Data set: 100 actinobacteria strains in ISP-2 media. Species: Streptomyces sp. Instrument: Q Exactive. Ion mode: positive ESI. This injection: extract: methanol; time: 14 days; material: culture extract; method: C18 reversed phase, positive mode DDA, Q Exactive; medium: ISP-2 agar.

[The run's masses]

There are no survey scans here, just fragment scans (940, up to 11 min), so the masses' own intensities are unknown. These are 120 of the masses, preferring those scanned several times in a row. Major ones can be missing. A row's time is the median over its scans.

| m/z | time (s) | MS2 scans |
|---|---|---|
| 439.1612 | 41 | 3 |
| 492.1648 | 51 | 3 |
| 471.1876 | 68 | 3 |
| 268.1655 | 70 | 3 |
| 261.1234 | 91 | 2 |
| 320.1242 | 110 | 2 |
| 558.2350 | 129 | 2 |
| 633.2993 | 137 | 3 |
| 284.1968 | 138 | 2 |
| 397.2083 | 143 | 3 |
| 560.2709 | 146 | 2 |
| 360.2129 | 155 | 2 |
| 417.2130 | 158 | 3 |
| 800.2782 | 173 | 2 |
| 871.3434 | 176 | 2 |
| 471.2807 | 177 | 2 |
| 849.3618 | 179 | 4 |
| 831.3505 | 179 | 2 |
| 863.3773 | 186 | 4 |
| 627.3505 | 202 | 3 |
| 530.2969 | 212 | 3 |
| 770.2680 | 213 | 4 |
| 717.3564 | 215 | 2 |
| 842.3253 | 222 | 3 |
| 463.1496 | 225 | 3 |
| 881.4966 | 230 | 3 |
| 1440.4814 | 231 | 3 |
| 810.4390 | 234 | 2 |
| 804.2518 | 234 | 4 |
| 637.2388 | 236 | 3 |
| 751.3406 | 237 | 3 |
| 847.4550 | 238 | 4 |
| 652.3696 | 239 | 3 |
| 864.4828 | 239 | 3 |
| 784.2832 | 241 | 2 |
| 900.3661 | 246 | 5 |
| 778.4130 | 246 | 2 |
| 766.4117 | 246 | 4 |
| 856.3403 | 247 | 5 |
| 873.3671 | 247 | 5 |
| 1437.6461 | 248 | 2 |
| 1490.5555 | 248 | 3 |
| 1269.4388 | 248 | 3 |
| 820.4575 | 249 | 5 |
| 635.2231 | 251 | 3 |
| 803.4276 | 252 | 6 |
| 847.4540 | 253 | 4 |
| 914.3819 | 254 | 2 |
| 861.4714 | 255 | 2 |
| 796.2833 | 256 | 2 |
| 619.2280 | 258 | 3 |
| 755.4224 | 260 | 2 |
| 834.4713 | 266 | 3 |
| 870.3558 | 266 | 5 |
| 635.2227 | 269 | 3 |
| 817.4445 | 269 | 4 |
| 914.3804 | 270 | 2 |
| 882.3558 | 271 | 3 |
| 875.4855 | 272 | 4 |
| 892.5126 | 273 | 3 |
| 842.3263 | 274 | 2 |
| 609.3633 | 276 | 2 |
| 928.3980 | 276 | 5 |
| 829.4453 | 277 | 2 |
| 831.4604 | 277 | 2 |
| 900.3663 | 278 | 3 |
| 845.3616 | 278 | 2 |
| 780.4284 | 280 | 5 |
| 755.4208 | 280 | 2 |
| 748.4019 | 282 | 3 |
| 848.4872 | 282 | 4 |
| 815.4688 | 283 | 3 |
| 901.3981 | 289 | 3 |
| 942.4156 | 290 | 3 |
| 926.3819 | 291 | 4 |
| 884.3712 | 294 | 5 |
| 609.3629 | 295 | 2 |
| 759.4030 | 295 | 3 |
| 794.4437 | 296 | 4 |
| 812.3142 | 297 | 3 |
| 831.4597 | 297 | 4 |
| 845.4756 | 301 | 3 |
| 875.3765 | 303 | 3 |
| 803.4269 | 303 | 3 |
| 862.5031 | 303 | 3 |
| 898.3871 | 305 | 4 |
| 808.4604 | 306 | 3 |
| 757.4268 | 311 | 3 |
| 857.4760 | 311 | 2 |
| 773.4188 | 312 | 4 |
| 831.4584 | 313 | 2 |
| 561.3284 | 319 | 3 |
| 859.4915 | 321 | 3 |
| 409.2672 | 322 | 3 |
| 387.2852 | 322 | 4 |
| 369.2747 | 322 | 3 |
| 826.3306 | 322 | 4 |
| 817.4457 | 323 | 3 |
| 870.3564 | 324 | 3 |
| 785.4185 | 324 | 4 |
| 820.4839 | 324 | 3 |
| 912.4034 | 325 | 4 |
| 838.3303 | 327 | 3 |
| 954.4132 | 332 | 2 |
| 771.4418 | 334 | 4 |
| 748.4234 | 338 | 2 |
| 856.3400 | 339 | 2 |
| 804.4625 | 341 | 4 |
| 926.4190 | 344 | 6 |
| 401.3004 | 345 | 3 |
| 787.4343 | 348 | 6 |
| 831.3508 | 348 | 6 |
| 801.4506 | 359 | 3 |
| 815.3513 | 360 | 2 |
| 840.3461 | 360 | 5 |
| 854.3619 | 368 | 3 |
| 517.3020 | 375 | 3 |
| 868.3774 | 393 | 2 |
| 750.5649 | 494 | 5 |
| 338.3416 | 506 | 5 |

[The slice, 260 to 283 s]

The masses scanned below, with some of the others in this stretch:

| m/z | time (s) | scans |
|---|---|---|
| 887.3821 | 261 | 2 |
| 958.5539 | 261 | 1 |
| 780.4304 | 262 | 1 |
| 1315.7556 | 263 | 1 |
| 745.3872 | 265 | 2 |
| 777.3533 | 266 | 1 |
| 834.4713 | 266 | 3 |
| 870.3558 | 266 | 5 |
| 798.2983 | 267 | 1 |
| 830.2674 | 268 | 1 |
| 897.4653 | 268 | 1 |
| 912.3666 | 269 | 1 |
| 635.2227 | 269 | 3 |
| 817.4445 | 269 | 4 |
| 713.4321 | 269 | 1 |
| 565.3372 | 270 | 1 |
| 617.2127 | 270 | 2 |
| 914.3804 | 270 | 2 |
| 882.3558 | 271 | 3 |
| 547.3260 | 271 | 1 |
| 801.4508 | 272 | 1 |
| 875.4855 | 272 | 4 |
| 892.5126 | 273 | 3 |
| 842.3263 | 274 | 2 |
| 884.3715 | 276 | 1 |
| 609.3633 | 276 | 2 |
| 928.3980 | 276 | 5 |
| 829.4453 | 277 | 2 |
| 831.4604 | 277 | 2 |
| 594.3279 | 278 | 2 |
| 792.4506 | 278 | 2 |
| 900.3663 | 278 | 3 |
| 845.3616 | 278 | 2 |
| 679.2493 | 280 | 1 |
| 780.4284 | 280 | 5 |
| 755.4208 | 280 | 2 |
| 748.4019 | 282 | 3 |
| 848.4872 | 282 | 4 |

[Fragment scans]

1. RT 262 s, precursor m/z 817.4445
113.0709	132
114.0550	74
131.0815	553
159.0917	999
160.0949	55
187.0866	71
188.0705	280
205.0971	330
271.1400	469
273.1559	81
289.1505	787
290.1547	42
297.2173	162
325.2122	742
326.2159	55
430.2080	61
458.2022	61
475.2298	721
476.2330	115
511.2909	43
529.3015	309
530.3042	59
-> By mass alone: 159.0917 C10H11N2+, 131.0815 C5H11N2O2+, 114.0550 C5H8NO2+, 113.0709 C5H9N2O+. Commonly read as 159.0917 (tryptophan immonium), though other structures fit. Formula: undetermined. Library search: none.

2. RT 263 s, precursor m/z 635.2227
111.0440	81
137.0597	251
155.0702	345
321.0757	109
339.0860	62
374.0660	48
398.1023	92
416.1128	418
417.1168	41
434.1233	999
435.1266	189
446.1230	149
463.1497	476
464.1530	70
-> Tentative composition C33H35N2O11+. Another ion of the same compound would help confirm this. Estimated probability 0.89.
Peak assignments:
  111.0440 C6H7O2+
  137.0597 C8H9O2+
  155.0702 C8H11O3+
  321.0757 C19H13O5+
  339.0860 C19H15O6+
  374.0660 C21H12NO6+
  398.1023 C24H16NO5+
  416.1128 C24H18NO6+
  434.1233 C24H20NO7+
  446.1230 C25H20NO7+
  463.1497 C25H23N2O7+

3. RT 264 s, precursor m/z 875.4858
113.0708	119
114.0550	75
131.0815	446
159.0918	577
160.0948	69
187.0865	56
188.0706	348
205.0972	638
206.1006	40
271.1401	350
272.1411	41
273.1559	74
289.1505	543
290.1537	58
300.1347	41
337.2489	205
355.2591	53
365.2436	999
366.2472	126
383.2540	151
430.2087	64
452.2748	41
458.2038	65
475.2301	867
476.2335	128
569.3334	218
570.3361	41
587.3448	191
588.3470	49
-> Tentative composition C40H75O20+. Another ion of the same compound would help confirm this. Much of the strong signal is not assigned to this ion.

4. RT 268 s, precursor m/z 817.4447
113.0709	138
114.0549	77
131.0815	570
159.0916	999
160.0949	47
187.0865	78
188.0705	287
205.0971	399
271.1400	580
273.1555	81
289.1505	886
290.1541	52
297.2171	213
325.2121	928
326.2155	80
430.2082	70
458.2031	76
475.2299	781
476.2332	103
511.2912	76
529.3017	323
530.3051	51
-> By mass alone: 159.0916 C10H11N2+, 131.0815 C5H11N2O2+, 114.0549 C5H8NO2+, 113.0709 C5H9N2O+. Commonly read as 159.0916 (tryptophan immonium), though other structures fit. Formula: undetermined. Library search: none.

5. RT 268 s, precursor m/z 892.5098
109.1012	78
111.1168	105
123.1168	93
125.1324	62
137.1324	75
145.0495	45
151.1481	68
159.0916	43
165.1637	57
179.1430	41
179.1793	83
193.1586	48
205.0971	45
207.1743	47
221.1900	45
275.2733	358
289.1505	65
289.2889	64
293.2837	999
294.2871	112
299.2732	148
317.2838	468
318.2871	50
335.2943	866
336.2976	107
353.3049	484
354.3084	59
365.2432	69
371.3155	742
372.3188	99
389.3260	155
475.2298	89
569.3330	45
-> C40H74O20, [M+NH4]+: 3,15,21-tris[[(2R,3R,4S,5S,6R)-3,4,5-trihydroxy-6-(hydroxymethyl)oxan-2-yl]oxy]docosanoic acid or an isomer (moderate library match). CC(CCCCCC(CCCCCCCCCCCC(CC(=O)O)OC1OC(CO)C(O)C(O)C1O)OC1OC(CO)C(O)C(O)C1O)OC1OC(CO)C(O)C(O)C1O Chain isomers are possible. (Lipids and lipid-like molecules > Fatty Acyls).
Peak assignments:
  109.1012 C8H13+
  111.1168 C8H15+
  123.1168 C9H15+
  137.1324 C10H17+
  145.0495 C6H9O4+
  151.1481 C11H19+
  179.1430 C12H19O+
  179.1793 C13H23+
  193.1586 C13H21O+
  207.1743 C14H23O+
  221.1900 C15H25O+
  275.2733 C20H35+
  289.2889 C21H37+
  293.2837 C20H37O+
  299.2732 C22H35+
  317.2838 C22H37O+
  335.2943 C22H39O2+
  353.3049 C22H41O3+
  371.3155 C22H43O4+
  389.3260 C22H45O5+

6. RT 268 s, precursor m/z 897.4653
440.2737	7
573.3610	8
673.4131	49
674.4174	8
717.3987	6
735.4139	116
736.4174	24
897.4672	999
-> Comes out with scan 5, and the two masses fit one molecule, C40H74O20, as [M+NH4]+ there and [M+Na]+ here. Without that clue: Likely CC(CCCCCC(CCCCCCCCCCCC(CC(=O)O)OC1OC(CO)C(O)C(O)C1O)OC1OC(CO)C(O)C(O)C1O)OC1OC(CO)C(O)C(O)C1O or a close isomer (C40H74O20, [M+Na]+). Estimated probability 0.70. Likely class: Fatty Acyls. Another ion of the same compound would help confirm this.
Peak assignments:
  573.3610 C28H54NaO10+
  735.4139 C34H64NaO15+
  897.4672 C40H74NaO20+ precursor

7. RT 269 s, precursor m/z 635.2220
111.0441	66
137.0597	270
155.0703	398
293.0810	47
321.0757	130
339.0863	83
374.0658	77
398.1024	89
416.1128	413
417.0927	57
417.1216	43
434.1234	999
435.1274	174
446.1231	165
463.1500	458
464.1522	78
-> Tentative composition C33H35N2O11+. Another ion of the same compound would help confirm this. Estimated probability 0.72.
Peak assignments:
  111.0441 C6H7O2+
  137.0597 C8H9O2+
  155.0703 C8H11O3+
  293.0810 C18H13O4+
  321.0757 C19H13O5+
  339.0863 C19H15O6+
  374.0658 C21H12NO6+
  398.1024 C24H16NO5+
  416.1128 C24H18NO6+
  417.0927 C19H17N2O9+
  434.1234 C24H20NO7+
  446.1231 C25H20NO7+
  463.1500 C25H23N2O7+

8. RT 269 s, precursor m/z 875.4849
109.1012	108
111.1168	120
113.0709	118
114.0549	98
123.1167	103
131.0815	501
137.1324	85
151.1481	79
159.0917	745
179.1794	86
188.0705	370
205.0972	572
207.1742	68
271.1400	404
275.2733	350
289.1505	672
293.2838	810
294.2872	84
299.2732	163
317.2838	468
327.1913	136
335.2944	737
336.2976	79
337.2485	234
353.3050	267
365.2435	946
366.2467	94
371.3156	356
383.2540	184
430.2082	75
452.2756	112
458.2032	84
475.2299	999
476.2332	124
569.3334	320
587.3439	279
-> Elutes with scan 6, and together they fit one molecule, C40H74O20, as [M+Na]+ there and [M+H]+ here. The ion is then C40H75O20+.

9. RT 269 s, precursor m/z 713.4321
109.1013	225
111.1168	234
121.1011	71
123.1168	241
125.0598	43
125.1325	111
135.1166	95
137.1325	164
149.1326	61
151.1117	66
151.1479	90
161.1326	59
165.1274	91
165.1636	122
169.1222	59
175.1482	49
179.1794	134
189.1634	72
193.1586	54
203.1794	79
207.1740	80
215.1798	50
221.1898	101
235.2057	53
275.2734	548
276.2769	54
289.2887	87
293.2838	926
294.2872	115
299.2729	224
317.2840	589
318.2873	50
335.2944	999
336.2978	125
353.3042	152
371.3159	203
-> Tentative composition C34H65O15+. Estimated probability 0.54.
Peak assignments:
  109.1013 C8H13+
  111.1168 C8H15+
  121.1011 C9H13+
  123.1168 C9H15+
  125.0598 C7H9O2+
  125.1325 C9H17+
  135.1166 C10H15+
  137.1325 C10H17+
  149.1326 C11H17+
  151.1117 C10H15O+
  151.1479 C11H19+
  161.1326 C12H17+
  165.1274 C11H17O+
  165.1636 C12H21+
  169.1222 C10H17O2+
  175.1482 C13H19+
  179.1794 C13H23+
  189.1634 C14H21+
  193.1586 C13H21O+
  203.1794 C15H23+
  207.1740 C14H23O+
  215.1798 C16H23+
  221.1898 C15H25O+
  235.2057 C16H27O+
  275.2734 C20H35+
  289.2887 C21H37+
  293.2838 C20H37O+
  299.2729 C22H35+
  317.2840 C22H37O+
  335.2944 C22H39O2+
  353.3042 C22H41O3+
  371.3159 C22H43O4+

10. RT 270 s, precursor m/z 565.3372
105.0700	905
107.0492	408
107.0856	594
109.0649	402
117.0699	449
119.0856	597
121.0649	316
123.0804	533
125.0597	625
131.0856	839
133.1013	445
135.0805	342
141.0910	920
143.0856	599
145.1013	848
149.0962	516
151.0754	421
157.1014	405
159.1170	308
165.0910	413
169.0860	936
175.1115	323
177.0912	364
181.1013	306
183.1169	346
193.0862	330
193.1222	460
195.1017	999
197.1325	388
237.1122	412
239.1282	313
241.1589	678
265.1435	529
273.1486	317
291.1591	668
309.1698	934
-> Tentative composition C31H49O9+. Estimated probability 0.81.
Peak assignments:
  105.0700 C8H9+
  107.0492 C7H7O+
  107.0856 C8H11+
  109.0649 C7H9O+
  117.0699 C9H9+
  119.0856 C9H11+
  121.0649 C8H9O+
  123.0804 C8H11O+
  125.0597 C7H9O2+
  131.0856 C10H11+
  133.1013 C10H13+
  135.0805 C9H11O+
  141.0910 C8H13O2+
  143.0856 C11H11+
  145.1013 C11H13+
  149.0962 C10H13O+
  151.0754 C9H11O2+
  157.1014 C12H13+
  159.1170 C12H15+
  165.0910 C10H13O2+
  169.0860 C9H13O3+
  175.1115 C12H15O+
  177.0912 C11H13O2+
  181.1013 C14H13+
  183.1169 C14H15+
  193.0862 C11H13O3+
  193.1222 C12H17O2+
  195.1017 C11H15O3+
  197.1325 C15H17+
  237.1122 C13H17O4+
  239.1282 C13H19O4+
  241.1589 C17H21O+
  265.1435 C15H21O4+
  273.1486 C17H21O3+
  291.1591 C17H23O4+
  309.1698 C17H25O5+

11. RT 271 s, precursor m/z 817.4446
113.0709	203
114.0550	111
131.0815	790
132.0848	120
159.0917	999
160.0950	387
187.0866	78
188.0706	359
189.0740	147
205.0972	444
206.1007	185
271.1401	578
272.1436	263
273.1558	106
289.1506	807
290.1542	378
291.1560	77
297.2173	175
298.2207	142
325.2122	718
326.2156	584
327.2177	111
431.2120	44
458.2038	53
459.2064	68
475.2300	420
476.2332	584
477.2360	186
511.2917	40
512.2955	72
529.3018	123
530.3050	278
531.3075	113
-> By mass alone: 159.0917 C10H11N2+, 131.0815 C5H11N2O2+, 114.0550 C5H8NO2+, 113.0709 C5H9N2O+. Commonly read as 159.0917 (tryptophan immonium), though other structures fit. Formula: undetermined. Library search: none.

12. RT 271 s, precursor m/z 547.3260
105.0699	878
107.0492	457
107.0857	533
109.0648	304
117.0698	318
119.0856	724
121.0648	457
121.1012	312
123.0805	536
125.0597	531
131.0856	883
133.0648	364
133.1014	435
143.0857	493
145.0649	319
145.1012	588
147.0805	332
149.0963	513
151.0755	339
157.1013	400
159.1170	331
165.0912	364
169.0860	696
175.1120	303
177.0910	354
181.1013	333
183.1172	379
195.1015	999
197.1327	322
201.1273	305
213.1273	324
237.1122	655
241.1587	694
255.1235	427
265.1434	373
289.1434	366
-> Tentative composition C31H47O8+. Estimated probability 0.81.
Peak assignments:
  105.0699 C8H9+
  107.0492 C7H7O+
  107.0857 C8H11+
  109.0648 C7H9O+
  117.0698 C9H9+
  119.0856 C9H11+
  121.0648 C8H9O+
  121.1012 C9H13+
  123.0805 C8H11O+
  125.0597 C7H9O2+
  131.0856 C10H11+
  133.0648 C9H9O+
  133.1014 C10H13+
  143.0857 C11H11+
  145.0649 C10H9O+
  145.1012 C11H13+
  147.0805 C10H11O+
  149.0963 C10H13O+
  151.0755 C9H11O2+
  157.1013 C12H13+
  159.1170 C12H15+
  165.0912 C10H13O2+
  169.0860 C9H13O3+
  175.1120 C12H15O+
  177.0910 C11H13O2+
  181.1013 C14H13+
  183.1172 C14H15+
  195.1015 C11H15O3+
  197.1327 C15H17+
  201.1273 C14H17O+
  213.1273 C15H17O+
  237.1122 C13H17O4+
  241.1587 C17H21O+
  255.1235 C13H19O5+
  265.1434 C15H21O4+
  289.1434 C17H21O4+

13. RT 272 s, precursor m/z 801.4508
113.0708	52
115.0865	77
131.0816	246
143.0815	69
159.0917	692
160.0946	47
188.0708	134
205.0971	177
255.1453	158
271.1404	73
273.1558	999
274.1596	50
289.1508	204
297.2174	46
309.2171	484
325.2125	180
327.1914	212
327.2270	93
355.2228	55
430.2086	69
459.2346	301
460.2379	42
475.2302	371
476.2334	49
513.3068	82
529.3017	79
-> By mass alone: 159.0917 C10H11N2+, 143.0815 C6H11N2O2+, 131.0816 C5H11N2O2+, 115.0865 C5H11N2O+, 113.0708 C5H9N2O+. Commonly read as 159.0917 (tryptophan immonium), though other structures fit. Formula: undetermined. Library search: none.

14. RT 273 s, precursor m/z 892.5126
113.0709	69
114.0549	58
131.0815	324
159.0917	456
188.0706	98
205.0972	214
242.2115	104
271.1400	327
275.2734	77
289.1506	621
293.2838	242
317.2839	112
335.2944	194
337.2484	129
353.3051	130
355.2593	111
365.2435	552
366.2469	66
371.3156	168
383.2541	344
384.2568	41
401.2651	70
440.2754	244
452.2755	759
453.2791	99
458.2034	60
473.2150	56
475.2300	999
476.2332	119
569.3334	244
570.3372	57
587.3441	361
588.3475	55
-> Comes out with scan 6, and the two masses fit one molecule, C40H74O20, as [M+Na]+ there and [M+NH4]+ here. The ion is then C40H78NO20+.
Peak assignments:
  188.0706 C11H10NO2+
  242.2115 C14H28NO2+
  271.1400 C10H23O8+
  275.2734 C20H35+
  293.2838 C20H37O+
  317.2839 C22H37O+
  335.2944 C22H39O2+
  353.3051 C22H41O3+
  371.3156 C22H43O4+
  440.2754 C24H40O7+•
  452.2755 C25H40O7+•
  458.2034 C21H32NO10+
  473.2150 C26H33O8+

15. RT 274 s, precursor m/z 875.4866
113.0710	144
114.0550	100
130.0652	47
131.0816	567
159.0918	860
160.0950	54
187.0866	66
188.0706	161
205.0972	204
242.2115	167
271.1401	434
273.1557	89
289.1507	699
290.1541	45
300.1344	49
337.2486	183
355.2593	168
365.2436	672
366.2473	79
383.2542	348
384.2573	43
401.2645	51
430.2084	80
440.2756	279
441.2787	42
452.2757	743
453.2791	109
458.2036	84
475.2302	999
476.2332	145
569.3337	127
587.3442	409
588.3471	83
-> Comes out with scan 6, and together they fit one molecule, C40H74O20, as [M+Na]+ there and [M+H]+ here. From this scan alone: By mass alone: 159.0918 C10H11N2+, 131.0816 C5H11N2O2+, 114.0550 C5H8NO2+, 113.0710 C5H9N2O+. Commonly read as 159.0918 (tryptophan immonium), though other structures fit. Formula: undetermined. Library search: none.

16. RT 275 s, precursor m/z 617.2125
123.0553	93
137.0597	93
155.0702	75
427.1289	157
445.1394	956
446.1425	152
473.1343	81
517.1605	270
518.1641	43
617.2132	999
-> C33H33N2O10+; most likely C33H32N2O10 as [M+H]+. No structure assigned. Estimated probability 0.98. Likely class: Naphthacenes.
Peak assignments:
  123.0553 C6H7N2O+
  137.0597 C8H9O2+
  155.0702 C8H11O3+
  427.1289 C25H19N2O5+
  445.1394 C25H21N2O6+
  473.1343 C26H21N2O7+
  517.1605 C28H25N2O8+
  617.2132 C33H33N2O10+ precursor

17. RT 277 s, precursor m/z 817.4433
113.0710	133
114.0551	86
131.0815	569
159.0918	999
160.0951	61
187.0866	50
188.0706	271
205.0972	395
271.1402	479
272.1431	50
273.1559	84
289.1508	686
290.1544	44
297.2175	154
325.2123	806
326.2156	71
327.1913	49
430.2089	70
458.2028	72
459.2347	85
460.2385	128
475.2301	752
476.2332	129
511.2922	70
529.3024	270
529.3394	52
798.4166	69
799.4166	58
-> By mass alone: 159.0918 C10H11N2+, 131.0815 C5H11N2O2+, 114.0551 C5H8NO2+, 113.0710 C5H9N2O+. Commonly read as 159.0918 (tryptophan immonium), though other structures fit. Formula: undetermined. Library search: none.

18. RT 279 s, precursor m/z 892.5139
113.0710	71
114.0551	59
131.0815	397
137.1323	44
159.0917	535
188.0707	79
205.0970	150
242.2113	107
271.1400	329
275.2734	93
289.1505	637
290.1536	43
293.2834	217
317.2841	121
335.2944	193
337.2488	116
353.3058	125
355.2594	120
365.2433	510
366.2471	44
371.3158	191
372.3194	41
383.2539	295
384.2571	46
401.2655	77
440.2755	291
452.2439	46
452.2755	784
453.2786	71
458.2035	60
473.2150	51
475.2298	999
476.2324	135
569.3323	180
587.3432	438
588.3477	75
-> Appears at about the same time as scan 6, and the two masses fit one molecule, C40H74O20, as [M+Na]+ there and [M+NH4]+ here. The ion is then C40H78NO20+.
Peak assignments:
  137.1323 C10H17+
  188.0707 C11H10NO2+
  242.2113 C14H28NO2+
  271.1400 C10H23O8+
  275.2734 C20H35+
  293.2834 C20H37O+
  317.2841 C22H37O+
  335.2944 C22H39O2+
  353.3058 C22H41O3+
  371.3158 C22H43O4+
  440.2755 C24H40O7+•
  452.2439 C27H34NO5+
  452.2755 C25H40O7+•
  458.2035 C21H32NO10+
  473.2150 C26H33O8+
  475.2298 C36H29N+•

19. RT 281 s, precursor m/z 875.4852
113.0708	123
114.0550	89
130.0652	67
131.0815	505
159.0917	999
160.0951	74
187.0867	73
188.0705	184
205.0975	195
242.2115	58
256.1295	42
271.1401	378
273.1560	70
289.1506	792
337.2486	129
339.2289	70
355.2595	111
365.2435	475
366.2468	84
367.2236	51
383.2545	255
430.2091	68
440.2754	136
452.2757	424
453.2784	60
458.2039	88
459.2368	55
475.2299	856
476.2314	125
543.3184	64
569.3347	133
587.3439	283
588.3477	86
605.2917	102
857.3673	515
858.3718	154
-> This mass peaks at the same time as that of scan 6, and the two masses fit one molecule, C40H74O20, as [M+Na]+ there and [M+H]+ here. Without that clue: By mass alone: 159.0917 C10H11N2+, 131.0815 C5H11N2O2+, 130.0652 C9H8N+, 114.0550 C5H8NO2+, 113.0708 C5H9N2O+. Commonly read as 159.0917 (tryptophan immonium), though other structures fit. Formula: undetermined. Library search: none.

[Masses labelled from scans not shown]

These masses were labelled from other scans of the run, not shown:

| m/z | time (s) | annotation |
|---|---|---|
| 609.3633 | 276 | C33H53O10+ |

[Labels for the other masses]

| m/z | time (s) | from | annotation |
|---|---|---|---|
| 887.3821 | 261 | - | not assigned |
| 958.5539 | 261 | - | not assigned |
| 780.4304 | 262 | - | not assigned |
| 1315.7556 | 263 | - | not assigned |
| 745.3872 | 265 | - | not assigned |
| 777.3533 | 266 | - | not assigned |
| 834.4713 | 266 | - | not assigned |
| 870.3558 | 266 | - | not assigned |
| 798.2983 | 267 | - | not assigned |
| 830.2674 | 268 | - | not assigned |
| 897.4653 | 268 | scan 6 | likely CC(CCCCCC(CCCCCCCCCCCC(CC(=O)O)OC1OC(CO)C(O)C(O)C1O)OC1OC(CO)C(O)C(O)C1O)OC1OC(CO)C(O)C(O)C1O or an isomer, C40H74O20 [M+Na]+ |
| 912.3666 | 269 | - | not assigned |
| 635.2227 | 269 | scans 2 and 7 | tentatively C33H35N2O11+ |
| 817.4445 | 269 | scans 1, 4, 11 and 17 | not assigned |
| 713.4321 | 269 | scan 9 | tentatively C34H65O15+ |
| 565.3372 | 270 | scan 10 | tentatively C31H49O9+ |
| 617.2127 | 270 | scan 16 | probably C33H32N2O10 [M+H]+ |
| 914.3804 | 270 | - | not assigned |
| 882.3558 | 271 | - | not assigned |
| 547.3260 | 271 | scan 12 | tentatively C31H47O8+ |
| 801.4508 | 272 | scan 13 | not assigned |
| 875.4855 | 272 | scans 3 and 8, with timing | probably [M+H]+ of the molecule that gives 897.4653 (C40H74O20) |
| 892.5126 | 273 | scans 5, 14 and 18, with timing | tentatively 3,15,21-tris[[(2R,3R,4S,5S,6R)-3,4,5-trihydroxy-6-(hydroxymethyl)oxan-2-yl]oxy]docosanoic acid or an isomer, C40H74O20 [M+NH4]+, though it may just be [M+NH4]+ of the molecule that gives 897.4653 (C40H74O20) |
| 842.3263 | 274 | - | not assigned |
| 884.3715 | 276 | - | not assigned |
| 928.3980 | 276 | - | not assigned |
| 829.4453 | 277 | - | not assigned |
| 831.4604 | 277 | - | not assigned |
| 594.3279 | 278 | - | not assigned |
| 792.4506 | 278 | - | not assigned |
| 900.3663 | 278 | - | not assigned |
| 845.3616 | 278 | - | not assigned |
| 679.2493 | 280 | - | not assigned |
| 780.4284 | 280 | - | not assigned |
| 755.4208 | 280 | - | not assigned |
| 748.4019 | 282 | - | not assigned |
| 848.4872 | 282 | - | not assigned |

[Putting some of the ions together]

- At 268 s, 2 masses probably come from one molecule, likely CC(CCCCCC(CCCCCCCCCCCC(CC(=O)O)OC1OC(CO)C(O)C(O)C1O)OC1OC(CO)C(O)C(O)C1O)OC1OC(CO)C(O)C(O)C1O or an isomer (C40H74O20): 897.4653 [M+Na]+ and 875.4855 [M+H]+.